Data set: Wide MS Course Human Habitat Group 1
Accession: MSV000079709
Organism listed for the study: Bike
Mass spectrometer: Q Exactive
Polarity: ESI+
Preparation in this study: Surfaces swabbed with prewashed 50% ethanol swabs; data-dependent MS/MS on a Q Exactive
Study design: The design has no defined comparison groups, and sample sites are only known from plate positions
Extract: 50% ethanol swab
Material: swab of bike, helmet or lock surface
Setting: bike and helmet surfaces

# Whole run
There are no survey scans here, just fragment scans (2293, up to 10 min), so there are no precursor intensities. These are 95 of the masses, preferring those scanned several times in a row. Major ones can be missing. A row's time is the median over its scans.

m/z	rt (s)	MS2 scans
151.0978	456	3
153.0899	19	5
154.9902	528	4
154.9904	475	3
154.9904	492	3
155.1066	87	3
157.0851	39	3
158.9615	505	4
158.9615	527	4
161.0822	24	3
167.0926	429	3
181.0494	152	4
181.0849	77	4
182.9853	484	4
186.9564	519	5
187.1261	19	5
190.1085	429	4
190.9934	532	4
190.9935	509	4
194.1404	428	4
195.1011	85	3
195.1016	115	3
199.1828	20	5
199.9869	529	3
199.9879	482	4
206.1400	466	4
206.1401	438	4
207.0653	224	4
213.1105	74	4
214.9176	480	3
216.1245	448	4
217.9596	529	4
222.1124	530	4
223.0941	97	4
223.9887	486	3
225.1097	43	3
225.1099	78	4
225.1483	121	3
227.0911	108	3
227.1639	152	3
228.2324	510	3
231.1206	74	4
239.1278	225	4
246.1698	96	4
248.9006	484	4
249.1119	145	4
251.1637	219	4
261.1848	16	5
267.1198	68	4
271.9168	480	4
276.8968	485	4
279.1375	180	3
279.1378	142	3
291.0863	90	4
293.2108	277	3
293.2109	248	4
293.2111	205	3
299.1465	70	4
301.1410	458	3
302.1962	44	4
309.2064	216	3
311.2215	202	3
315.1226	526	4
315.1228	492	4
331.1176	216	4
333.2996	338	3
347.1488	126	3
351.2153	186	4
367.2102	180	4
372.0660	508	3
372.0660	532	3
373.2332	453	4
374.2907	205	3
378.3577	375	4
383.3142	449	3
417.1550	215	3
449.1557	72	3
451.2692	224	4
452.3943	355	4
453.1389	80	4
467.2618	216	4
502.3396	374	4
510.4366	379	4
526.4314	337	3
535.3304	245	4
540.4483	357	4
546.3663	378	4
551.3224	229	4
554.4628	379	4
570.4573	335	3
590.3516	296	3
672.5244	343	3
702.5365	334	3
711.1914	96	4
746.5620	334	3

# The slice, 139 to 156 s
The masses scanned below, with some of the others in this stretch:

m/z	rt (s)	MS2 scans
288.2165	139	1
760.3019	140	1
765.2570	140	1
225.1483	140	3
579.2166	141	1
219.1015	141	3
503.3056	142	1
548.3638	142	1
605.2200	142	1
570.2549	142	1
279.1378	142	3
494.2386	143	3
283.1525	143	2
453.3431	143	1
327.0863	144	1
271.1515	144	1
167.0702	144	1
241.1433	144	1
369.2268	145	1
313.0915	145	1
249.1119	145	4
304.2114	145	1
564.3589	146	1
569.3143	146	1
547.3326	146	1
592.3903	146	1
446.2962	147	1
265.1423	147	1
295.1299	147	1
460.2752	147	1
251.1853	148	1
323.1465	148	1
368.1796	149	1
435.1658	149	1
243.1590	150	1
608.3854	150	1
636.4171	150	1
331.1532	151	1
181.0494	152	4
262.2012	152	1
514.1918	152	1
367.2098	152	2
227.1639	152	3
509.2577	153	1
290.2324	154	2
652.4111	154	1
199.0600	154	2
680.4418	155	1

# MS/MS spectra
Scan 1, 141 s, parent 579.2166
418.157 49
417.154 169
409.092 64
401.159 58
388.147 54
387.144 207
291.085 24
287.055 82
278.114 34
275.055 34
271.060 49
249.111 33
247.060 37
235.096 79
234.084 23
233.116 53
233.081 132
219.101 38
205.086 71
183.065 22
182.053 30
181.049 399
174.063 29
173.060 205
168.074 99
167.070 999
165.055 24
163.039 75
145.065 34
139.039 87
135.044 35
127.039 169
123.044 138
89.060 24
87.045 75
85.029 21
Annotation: Fragments with one fitting formula: 139.039 C7H7O3+, 127.039 C6H7O3+, 123.044 C7H7O2+, 87.045 C4H7O2+.

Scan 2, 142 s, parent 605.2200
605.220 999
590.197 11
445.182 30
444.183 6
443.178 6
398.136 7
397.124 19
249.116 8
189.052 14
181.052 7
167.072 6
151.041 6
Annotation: Likely Lyoniresinol 9'-glucoside, COc1cc(C2c3c(cc(OC)c(O)c3OC)CC(CO)C2COC2OC(CO)C(O)C(O)C2O)cc(OC)c1O or a close isomer (C28H38O13, [M+Na]+).
Peak assignments: 189.052 C9H10NaO3+; 445.182 C22H30NaO8+; 590.197 C27H35NaO13+•; 605.220 C28H38NaO13+ (precursor)

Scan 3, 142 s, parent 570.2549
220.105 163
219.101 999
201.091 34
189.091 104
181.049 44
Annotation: Tentatively 5'-Methoxyisolariciresinol 3alpha-O-beta-glucopyranoside, COc1cc2c(cc1O)C(c1cc(OC)c(O)c(OC)c1)C(COC1OC(CO)C(O)C(O)C1O)C(CO)C2 or a related isomer (C27H36O12, [M+NH4]+).
Possible structures for C27H36O12 [M+NH4]+ (probability): 0.18 5'-Methoxyisolariciresinol 3alpha-O-beta-glucopyranoside, COc1cc2c(cc1O)C(c1cc(OC)c(O)c(OC)c1)C(COC1OC(CO)C(O)C(O)C1O)C(CO)C2; 0.13 Lyoniside, COc1cc(C2c3c(cc(OC)c(O)c3OC)CC(CO)C2COC2OCC(O)C(O)C2O)cc(OC)c1O; 0.69 other
Peak assignments: 181.049 C9H9O4+; 189.091 C12H13O2+; 219.101 C13H15O3+

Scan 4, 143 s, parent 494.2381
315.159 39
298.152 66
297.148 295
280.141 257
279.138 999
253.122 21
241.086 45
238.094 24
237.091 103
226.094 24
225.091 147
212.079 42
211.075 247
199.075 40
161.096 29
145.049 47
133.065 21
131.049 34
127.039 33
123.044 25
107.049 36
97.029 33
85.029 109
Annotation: Likely formula C25H32O9 ([M+NH4]+, ion C25H36NO9+).

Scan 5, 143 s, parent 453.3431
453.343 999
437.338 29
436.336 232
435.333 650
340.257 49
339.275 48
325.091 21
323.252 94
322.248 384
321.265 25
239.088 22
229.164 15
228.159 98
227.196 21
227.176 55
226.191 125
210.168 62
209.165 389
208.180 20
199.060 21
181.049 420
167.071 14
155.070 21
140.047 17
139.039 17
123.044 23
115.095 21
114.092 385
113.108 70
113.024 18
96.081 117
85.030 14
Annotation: Ion formula probably C24H45N4O4+.
Peak assignments: 96.081 C6H10N+; 113.108 C6H13N2+; 114.092 C6H12NO+; 181.049 C9H9O4+; 209.165 C12H21N2O+; 226.191 C12H24N3O+; 227.176 C12H23N2O2+; 228.159 C12H22NO3+; 322.248 C18H32N3O2+; 339.275 C18H35N4O2+; 435.333 C24H43N4O3+ loss of H2O; 453.343 C24H45N4O4+ (precursor)

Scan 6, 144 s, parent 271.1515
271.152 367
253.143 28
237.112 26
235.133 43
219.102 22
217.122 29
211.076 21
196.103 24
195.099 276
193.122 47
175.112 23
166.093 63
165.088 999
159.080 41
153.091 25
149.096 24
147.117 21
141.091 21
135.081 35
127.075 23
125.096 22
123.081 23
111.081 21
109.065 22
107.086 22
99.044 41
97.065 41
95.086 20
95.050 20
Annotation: Candidate ion formulas, none certain: C12H24NaO5+, score 0.22.

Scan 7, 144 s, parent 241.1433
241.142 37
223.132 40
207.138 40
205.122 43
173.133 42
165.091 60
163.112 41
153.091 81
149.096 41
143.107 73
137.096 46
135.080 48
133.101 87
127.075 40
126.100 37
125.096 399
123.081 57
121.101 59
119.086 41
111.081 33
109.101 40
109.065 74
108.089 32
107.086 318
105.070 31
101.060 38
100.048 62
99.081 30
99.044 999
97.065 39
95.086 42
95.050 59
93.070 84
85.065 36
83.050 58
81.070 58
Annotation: Likely formula C13H20O4 ([M+H]+, ion C13H21O4+).
Possible structures for C13H20O4 [M+H]+ (probability): 0.13 6,6-dimethylundecane-2,5,7,10-tetrone, CC(=O)CCC(=O)C(C)(C)C(=O)CCC(C)=O (in silico); 0.08 tridecane-2,5,9,12-tetrone, CC(=O)CCC(=O)CCCC(=O)CCC(C)=O; 0.03 CC12CCC3(OO1)C(C)(C)CCC(=O)C3(C)O2; 0.76 other
Peak assignments: 81.070 C6H9+; 83.050 C5H7O+; 93.070 C7H9+; 95.050 C6H7O+; 95.086 C7H11+; 99.044 C5H7O2+; 107.086 C8H11+; 109.065 C7H9O+; 109.101 C8H13+; 119.086 C9H11+; 121.101 C9H13+; 125.096 C8H13O+; 127.075 C7H11O2+; 133.101 C10H13+; 135.080 C9H11O+; 137.096 C9H13O+; 143.107 C8H15O2+ loss of C5H6O2; 149.096 C10H13O+ loss of C3H8O3; 153.091 C9H13O2+ loss of C4H8O2; 163.112 C11H15O+ loss of C2H6O3; 165.091 C10H13O2+ loss of C3H8O2; 205.122 C13H17O2+ loss of 2 H2O; 241.142 C13H21O4+ (precursor)

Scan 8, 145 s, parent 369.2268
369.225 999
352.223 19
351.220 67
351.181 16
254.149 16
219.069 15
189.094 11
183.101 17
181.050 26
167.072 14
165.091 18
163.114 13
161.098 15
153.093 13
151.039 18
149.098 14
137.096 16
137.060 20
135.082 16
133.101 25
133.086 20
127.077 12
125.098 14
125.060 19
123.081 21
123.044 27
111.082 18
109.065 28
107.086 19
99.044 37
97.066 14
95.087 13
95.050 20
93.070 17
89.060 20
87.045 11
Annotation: Ion formula probably C20H33O6+. A better scan would help confirm this.

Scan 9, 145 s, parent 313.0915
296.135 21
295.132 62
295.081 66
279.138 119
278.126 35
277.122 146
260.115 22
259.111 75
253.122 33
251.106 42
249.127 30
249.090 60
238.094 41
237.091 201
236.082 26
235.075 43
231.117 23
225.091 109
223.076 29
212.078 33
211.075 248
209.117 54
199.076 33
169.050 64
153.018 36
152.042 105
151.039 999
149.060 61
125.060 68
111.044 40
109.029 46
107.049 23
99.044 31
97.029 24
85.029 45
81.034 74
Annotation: Ion formula probably C14H17O8+.
Peak assignments: 81.034 C5H5O+; 85.029 C4H5O2+; 109.029 C6H5O2+; 111.044 C6H7O2+; 125.060 C7H9O2+; 149.060 C9H9O2+; 151.039 C8H7O3+; 169.050 C8H9O4+; 295.081 C14H15O7+ loss of H2O

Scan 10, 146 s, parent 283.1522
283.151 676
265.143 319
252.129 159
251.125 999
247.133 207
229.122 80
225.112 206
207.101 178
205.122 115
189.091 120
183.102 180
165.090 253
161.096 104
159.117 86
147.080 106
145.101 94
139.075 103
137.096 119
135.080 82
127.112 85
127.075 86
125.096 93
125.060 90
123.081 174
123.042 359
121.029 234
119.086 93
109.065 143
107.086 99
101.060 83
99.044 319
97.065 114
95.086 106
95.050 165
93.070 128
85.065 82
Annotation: Likely formula C13H24O5 ([M+Na]+, ion C13H24NaO5+). A better scan would help confirm this.
Peak assignments: 85.065 C5H9O+; 93.070 C7H9+; 95.050 C6H7O+; 95.086 C7H11+; 97.065 C6H9O+; 99.044 C5H7O2+; 101.060 C5H9O2+; 107.086 C8H11+; 109.065 C7H9O+; 119.086 C9H11+; 121.029 C7H5O2+; 123.042 C5H8NaO2+; 125.060 C7H9O2+; 125.096 C8H13O+; 127.075 C7H11O2+; 127.112 C8H15O+; 135.080 C9H11O+; 137.096 C9H13O+; 139.075 C8H11O2+; 145.101 C11H13+; 147.080 C10H11O+; 159.117 C12H15+; 161.096 C11H13O+; 165.090 C10H13O2+; 183.102 C10H15O3+; 205.122 C13H17O2+; 251.125 C12H20NaO4+ loss of CH4O; 283.151 C13H24NaO5+ (precursor)

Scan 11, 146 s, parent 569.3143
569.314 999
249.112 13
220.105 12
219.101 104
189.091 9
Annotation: [M+Na]+ of C24H50O13, probably dodecaethylene glycol, OCCOCCOCCOCCOCCOCCOCCOCCOCCOCCOCCOCCO. Class: Organooxygen compounds. Another ion of the same compound would help confirm this.
Peak assignments: 189.091 C12H13O2+; 219.101 C13H15O3+; 249.112 C14H17O4+; 569.314 C24H50NaO13+ (precursor)

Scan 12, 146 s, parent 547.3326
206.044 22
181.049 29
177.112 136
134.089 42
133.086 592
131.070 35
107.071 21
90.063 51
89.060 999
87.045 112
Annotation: Elutes with scan 11, and the two masses fit one molecule, C24H50O13, as [M+Na]+ there and [M+H]+ here. [M+H]+ of C24H50O13, probably dodecaethylene glycol, OCCOCCOCCOCCOCCOCCOCCOCCOCCOCCOCCOCCO. Class: Organooxygen compounds.
Possible structures for C24H50O13 [M+H]+ (probability): 0.84 dodecaethylene glycol, OCCOCCOCCOCCOCCOCCOCCOCCOCCOCCOCCOCCO; 0.16 other
Peak assignments: 87.045 C4H7O2+; 89.060 C4H9O2+ (piece *CCOCCO); 133.086 C6H13O3+ (piece *CCOCCOCCO); 177.112 C8H17O4+ (piece *CCOCCOCCOCCO)

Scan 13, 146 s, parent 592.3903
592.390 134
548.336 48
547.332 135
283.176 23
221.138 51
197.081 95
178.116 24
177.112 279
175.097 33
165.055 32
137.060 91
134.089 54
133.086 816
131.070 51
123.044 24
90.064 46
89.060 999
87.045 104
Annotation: Likely formula C26H54O13 ([M+NH4]+, ion C26H58NO13+). Class: Organooxygen compounds.
Possible structures for C26H54O13 [M+NH4]+ (probability): 0.43 CCOCCOCCOCCOCCOCCOCCOCCOCCOCCOCCOCCOCCO; 0.05 OCCOCCOCCOCCOCCOCCCCOCCOCCOCCOCCOCCOCCO; 0.52 other
Peak assignments: 87.045 C4H7O2+; 89.060 C4H9O2+; 131.070 C6H11O3+; 133.086 C6H13O3+; 137.060 C8H9O2+; 177.112 C8H17O4+; 197.081 C10H13O4+; 221.138 C10H21O5+; 547.332 C24H51O13+ loss of C2H7N; 592.390 C26H58NO13+ (precursor)

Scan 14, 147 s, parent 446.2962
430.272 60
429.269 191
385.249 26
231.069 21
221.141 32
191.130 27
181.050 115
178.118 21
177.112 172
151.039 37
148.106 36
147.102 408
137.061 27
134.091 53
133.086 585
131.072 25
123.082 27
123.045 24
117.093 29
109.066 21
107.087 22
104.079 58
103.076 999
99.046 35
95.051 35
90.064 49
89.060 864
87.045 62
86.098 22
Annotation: [M+NH4]+ of C19H40O10, probably nonaethylene glycol monomethyl ether, COCCOCCOCCOCCOCCOCCOCCOCCOCCO. Class: Organooxygen compounds.
Possible structures for C19H40O10 [M+NH4]+ (probability): 0.72 nonaethylene glycol monomethyl ether, COCCOCCOCCOCCOCCOCCOCCOCCOCCO; 0.28 other
Peak assignments: 87.045 C4H7O2+; 89.060 C4H9O2+; 103.076 C5H11O2+ (piece *CCOCCOC); 133.086 C6H13O3+; 147.102 C7H15O3+ (piece *CCOCCOCCOC); 177.112 C8H17O4+; 181.050 C9H9O4+; 429.269 C19H41O10+ loss of NH3

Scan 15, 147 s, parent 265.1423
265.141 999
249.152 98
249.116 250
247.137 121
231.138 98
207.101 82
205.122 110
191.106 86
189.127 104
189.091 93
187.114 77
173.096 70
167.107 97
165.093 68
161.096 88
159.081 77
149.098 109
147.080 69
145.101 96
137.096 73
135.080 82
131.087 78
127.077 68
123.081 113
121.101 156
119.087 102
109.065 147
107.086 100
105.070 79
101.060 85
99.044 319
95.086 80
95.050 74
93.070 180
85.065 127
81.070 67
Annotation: Precursor loses C2H4O2 to 205.122. Fragments with one fitting formula: 145.101 C11H13+, 137.096 C9H13O+, 135.080 C9H11O+, 121.101 C9H13+, 109.065 C7H9O+, 107.086 C8H11+, 105.070 C8H9+, 101.060 C5H9O2+, 99.044 C5H7O2+, 95.086 C7H11+, 95.050 C6H7O+, 93.070 C7H9+, 85.065 C5H9O+, 81.070 C6H9+.

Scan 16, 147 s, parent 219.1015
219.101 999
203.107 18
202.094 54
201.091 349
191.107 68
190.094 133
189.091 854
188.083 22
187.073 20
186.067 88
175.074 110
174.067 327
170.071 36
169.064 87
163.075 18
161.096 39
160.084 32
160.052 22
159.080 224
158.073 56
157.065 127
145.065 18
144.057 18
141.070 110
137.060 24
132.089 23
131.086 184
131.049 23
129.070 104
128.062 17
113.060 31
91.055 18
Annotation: Ion formula C13H15O3+; adduct and structure open.
Peak assignments: 129.070 C10H9+ loss of C3H6O3; 131.086 C10H11+ loss of C3H4O3; 141.070 C11H9+ loss of C2H6O3; 157.065 C11H9O+ loss of C2H6O2; 159.080 C11H11O+ loss of C2H4O2; 161.096 C11H13O+ loss of C2H2O2; 169.064 C12H9O+; 174.067 C11H10O2+•; 186.067 C12H10O2+•; 189.091 C12H13O2+ loss of CH2O; 191.107 C12H15O2+ loss of CO; 201.091 C13H13O2+ loss of H2O; 219.101 C13H15O3+ (precursor)

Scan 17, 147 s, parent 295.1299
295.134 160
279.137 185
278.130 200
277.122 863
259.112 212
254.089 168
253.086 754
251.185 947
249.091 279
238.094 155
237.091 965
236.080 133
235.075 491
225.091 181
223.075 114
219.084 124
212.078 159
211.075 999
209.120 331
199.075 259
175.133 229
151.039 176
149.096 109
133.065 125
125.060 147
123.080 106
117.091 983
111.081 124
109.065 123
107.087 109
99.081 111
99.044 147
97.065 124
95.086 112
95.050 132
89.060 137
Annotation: Fragments with one fitting formula: 149.096 C10H13O+, 125.060 C7H9O2+, 117.091 C6H13O2+, 111.081 C7H11O+, 109.065 C7H9O+, 99.081 C6H11O+, 99.044 C5H7O2+, 97.065 C6H9O+, 95.086 C7H11+, 95.050 C6H7O+, 89.060 C4H9O2+.

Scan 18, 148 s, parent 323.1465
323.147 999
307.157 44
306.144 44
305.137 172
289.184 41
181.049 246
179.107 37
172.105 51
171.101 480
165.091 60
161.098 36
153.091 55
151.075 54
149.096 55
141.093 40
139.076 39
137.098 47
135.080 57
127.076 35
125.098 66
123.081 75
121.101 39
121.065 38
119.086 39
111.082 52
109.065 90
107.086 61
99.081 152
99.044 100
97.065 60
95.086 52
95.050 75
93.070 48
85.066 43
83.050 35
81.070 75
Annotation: Ion formula probably C15H24NaO6+. A better scan would help confirm this.
Peak assignments: 81.070 C6H9+; 83.050 C5H7O+; 93.070 C7H9+; 95.050 C6H7O+; 95.086 C7H11+; 97.065 C6H9O+; 99.044 C5H7O2+; 99.081 C6H11O+; 107.086 C8H11+; 109.065 C7H9O+; 119.086 C9H11+; 121.065 C8H9O+; 121.101 C9H13+; 127.076 C7H11O2+; 135.080 C9H11O+; 139.076 C8H11O2+; 149.096 C10H13O+; 151.075 C9H11O2+; 153.091 C9H13O2+; 165.091 C10H13O2+; 171.101 C9H15O3+; 179.107 C11H15O2+; 181.049 C9H9O4+; 305.137 C15H22NaO5+ loss of H2O; 323.147 C15H24NaO6+ (precursor)

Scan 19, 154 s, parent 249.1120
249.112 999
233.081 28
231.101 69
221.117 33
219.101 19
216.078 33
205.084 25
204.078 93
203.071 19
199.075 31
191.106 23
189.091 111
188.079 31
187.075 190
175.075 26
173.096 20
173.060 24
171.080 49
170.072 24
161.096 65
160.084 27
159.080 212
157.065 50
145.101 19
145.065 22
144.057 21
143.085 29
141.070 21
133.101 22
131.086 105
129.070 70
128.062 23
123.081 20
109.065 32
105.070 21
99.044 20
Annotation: Ion formula C14H17O4+; adduct and structure open.
Peak assignments: 99.044 C5H7O2+; 105.070 C8H9+; 109.065 C7H9O+; 128.062 C10H8+•; 129.070 C10H9+; 131.086 C10H11+; 133.101 C10H13+; 141.070 C11H9+; 143.085 C11H11+; 145.065 C10H9O+; 145.101 C11H13+; 157.065 C11H9O+ loss of C3H8O3; 159.080 C11H11O+ loss of C3H6O3; 161.096 C11H13O+ loss of C3H4O3; 170.072 C12H10O+•; 171.080 C12H11O+ loss of C2H6O3; 173.060 C11H9O2+ loss of C3H8O2; 173.096 C12H13O+ loss of C2H4O3; 175.075 C11H11O2+ loss of C3H6O2; 187.075 C12H11O2+ loss of C2H6O2; 189.091 C12H13O2+ loss of C2H4O2; 191.106 C12H15O2+ loss of C2H2O2; 199.075 C13H11O2+; 203.071 C12H11O3+ loss of C2H6O; 204.078 C12H12O3+•; 216.078 C13H12O3+•; 219.101 C13H15O3+ loss of CH2O; 221.117 C13H17O3+ loss of CO; 231.101 C14H15O3+ loss of H2O; 233.081 C13H13O4+ loss of CH4; 249.112 C14H17O4+ (precursor)

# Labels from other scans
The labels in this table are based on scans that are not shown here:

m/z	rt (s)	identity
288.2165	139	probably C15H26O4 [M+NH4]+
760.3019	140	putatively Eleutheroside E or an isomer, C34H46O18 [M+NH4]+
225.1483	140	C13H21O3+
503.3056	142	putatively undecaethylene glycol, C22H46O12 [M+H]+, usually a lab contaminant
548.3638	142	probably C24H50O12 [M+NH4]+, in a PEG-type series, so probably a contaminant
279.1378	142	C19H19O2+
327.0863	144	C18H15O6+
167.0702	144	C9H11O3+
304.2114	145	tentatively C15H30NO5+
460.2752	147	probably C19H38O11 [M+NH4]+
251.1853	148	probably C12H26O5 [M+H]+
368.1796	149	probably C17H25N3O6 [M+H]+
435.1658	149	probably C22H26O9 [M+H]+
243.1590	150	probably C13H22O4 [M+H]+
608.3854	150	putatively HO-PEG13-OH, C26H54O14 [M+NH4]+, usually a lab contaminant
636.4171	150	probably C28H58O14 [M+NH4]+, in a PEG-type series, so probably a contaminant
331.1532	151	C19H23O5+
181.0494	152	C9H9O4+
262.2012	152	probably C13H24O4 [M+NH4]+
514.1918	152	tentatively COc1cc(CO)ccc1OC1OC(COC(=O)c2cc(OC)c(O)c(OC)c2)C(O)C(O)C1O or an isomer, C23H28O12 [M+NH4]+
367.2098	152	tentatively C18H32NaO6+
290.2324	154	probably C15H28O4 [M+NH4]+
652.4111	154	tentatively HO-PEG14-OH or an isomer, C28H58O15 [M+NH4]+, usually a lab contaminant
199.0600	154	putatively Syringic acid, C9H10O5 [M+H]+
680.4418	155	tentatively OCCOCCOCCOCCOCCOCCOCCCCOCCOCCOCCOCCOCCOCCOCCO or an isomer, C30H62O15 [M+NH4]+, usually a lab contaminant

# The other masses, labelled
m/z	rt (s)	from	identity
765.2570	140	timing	probably [M+Na]+ of the molecule that gives 760.3019 (putatively Eleutheroside E or an isomer)
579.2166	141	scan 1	unknown
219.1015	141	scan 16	C13H15O3+
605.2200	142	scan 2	likely Lyoniresinol 9'-glucoside or an isomer, C28H38O13 [M+Na]+
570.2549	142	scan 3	tentatively 5'-Methoxyisolariciresinol 3alpha-O-beta-glucopyranoside or an isomer, C27H36O12 [M+NH4]+
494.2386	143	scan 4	probably C25H32O9 [M+NH4]+
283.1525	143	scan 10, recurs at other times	probably C13H24O5 [M+Na]+ (perhaps background, or a peak's tail)
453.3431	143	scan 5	tentatively C24H45N4O4+
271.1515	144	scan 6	unknown
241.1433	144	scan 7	probably C13H20O4 [M+H]+
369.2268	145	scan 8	tentatively C20H33O6+
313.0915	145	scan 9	tentatively C14H17O8+
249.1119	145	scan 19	C14H17O4+
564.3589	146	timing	probably [M+NH4]+ of the molecule that gives 547.3326 (likely dodecaethylene glycol), usually a lab contaminant
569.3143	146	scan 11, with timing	probably [M+Na]+ of the molecule that gives 547.3326 (likely dodecaethylene glycol), usually a lab contaminant
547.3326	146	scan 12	likely dodecaethylene glycol, C24H50O13 [M+H]+, usually a lab contaminant
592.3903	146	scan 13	probably C26H54O13 [M+NH4]+, in a PEG-type series, so probably a contaminant
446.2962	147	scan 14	likely nonaethylene glycol monomethyl ether, C19H40O10 [M+NH4]+, usually a lab contaminant
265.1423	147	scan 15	unknown
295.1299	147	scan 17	unknown
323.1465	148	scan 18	tentatively C15H24NaO6+
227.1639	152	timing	probably [M+H-H2O]+ of the molecule that gives 262.2012 (C13H24O4)
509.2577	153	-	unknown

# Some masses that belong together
- At 140 s, 2 masses probably come from one molecule, putatively Eleutheroside E or an isomer (C34H46O18): 760.3019 [M+NH4]+ and 765.2570 [M+Na]+.
- At 146 s, 3 masses probably come from one molecule, likely dodecaethylene glycol (C24H50O13), usually a lab contaminant: 547.3326 [M+H]+, 569.3143 [M+Na]+ and 564.3589 [M+NH4]+.
- At 152 s, 2 masses probably come from one molecule, C13H24O4: 262.2012 [M+NH4]+ and 227.1639 [M+H-H2O]+.